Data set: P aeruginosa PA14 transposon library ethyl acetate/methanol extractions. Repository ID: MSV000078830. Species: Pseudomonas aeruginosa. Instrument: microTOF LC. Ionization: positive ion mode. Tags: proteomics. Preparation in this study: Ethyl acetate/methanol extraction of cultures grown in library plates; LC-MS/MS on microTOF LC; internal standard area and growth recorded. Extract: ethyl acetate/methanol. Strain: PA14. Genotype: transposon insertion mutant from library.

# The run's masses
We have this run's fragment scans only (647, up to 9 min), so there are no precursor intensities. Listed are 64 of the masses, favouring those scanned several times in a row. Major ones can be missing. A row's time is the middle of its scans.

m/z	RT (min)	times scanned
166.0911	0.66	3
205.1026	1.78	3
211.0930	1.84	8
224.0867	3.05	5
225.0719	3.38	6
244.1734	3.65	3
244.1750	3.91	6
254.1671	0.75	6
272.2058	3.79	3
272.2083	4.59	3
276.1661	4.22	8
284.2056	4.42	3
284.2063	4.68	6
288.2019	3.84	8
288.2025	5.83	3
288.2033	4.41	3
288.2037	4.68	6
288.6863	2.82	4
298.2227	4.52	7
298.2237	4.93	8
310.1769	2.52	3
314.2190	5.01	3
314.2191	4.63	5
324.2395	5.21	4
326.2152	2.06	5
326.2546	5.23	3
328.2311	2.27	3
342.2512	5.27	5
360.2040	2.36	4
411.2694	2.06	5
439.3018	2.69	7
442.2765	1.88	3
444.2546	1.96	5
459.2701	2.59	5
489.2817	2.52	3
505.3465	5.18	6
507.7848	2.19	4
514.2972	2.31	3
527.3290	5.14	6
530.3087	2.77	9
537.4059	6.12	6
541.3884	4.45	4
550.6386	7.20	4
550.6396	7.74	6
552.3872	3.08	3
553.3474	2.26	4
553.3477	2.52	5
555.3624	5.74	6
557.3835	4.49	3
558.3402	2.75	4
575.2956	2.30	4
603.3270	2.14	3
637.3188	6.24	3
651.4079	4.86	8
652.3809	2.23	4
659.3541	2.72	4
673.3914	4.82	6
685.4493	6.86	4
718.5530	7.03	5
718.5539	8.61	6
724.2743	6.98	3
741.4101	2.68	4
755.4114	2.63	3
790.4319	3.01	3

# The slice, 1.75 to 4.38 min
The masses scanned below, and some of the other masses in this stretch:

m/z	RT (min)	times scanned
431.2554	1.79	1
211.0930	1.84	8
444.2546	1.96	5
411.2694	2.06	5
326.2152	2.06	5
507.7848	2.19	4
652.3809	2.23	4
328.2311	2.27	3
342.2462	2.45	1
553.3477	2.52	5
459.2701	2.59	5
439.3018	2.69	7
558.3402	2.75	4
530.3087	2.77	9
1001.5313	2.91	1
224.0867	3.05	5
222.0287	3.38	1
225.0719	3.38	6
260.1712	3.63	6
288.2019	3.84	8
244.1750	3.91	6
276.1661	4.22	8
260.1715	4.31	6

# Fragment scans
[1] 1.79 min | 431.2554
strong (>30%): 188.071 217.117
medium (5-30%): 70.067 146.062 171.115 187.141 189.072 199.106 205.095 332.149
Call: Ion C19H35N4O7+, likely [M+H]+ of C19H34N4O7; structure open. A better scan would help confirm this.

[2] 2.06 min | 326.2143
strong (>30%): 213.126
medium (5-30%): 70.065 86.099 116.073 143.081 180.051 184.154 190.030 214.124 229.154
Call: Tentative composition C21H28NO2+. A better scan would help confirm this.

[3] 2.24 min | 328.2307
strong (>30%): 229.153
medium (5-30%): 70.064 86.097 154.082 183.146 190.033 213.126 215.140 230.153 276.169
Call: Tentative composition C14H34NO7+. The call may need more than this one scan.

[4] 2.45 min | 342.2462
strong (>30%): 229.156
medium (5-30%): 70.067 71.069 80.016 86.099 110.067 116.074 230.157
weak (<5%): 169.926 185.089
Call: Tentative composition C22H32NO2+. A better scan would help confirm this.

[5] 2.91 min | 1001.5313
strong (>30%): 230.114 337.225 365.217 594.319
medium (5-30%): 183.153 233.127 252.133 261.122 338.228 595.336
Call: Tentative composition C47H73N10O14+. The call may need more than this one scan.
Structure candidates for C47H72N10O14 [M+H]+, most likely first: CC(C)CC(NC(=O)C(NC(=O)C1CCCN1C(=O)C(CCC(=O)O)NC(=O)C(CCC(N)=O)NC(=O)C(N)Cc1ccc(O)cc1)C(C)C)C(=O)NCC(=O)N1CCCC1C(=O)NC(C(=O)O)C(C)C (19%); something else (81%)

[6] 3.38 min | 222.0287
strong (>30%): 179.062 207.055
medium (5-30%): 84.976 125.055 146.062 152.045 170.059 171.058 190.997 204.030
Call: Probably not a sample metabolite as such: calcium adduct ion, CaC9H12NOS+.

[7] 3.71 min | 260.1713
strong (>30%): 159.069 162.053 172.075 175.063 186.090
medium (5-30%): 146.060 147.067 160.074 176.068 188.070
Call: Probably not a sample metabolite as such: calcium adduct ion, CaC15H26N+.

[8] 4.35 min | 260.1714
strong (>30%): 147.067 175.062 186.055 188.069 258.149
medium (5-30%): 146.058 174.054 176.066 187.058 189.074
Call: Probably not a sample metabolite as such: calcium adduct ion, CaC15H26N+. A better scan would help confirm this.

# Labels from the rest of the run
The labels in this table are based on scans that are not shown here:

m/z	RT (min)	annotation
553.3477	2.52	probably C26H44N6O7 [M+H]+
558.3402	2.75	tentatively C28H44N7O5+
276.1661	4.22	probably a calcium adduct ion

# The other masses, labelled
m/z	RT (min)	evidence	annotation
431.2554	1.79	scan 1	probably C19H34N4O7 [M+H]+
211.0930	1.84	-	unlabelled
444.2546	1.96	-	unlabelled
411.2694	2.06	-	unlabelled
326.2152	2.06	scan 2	tentatively C21H28NO2+
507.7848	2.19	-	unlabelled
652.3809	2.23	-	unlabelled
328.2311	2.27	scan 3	tentatively C14H34NO7+
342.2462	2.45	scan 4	tentatively C22H32NO2+
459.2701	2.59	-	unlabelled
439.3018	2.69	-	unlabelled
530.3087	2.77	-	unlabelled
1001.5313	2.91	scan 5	tentatively C47H73N10O14+
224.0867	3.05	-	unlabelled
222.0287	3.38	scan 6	probably a calcium adduct ion
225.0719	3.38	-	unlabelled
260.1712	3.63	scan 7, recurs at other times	probably a calcium adduct ion (perhaps background, or a peak's tail)
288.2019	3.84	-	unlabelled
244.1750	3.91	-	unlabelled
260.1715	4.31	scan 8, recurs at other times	probably a calcium adduct ion (perhaps background, or a peak's tail)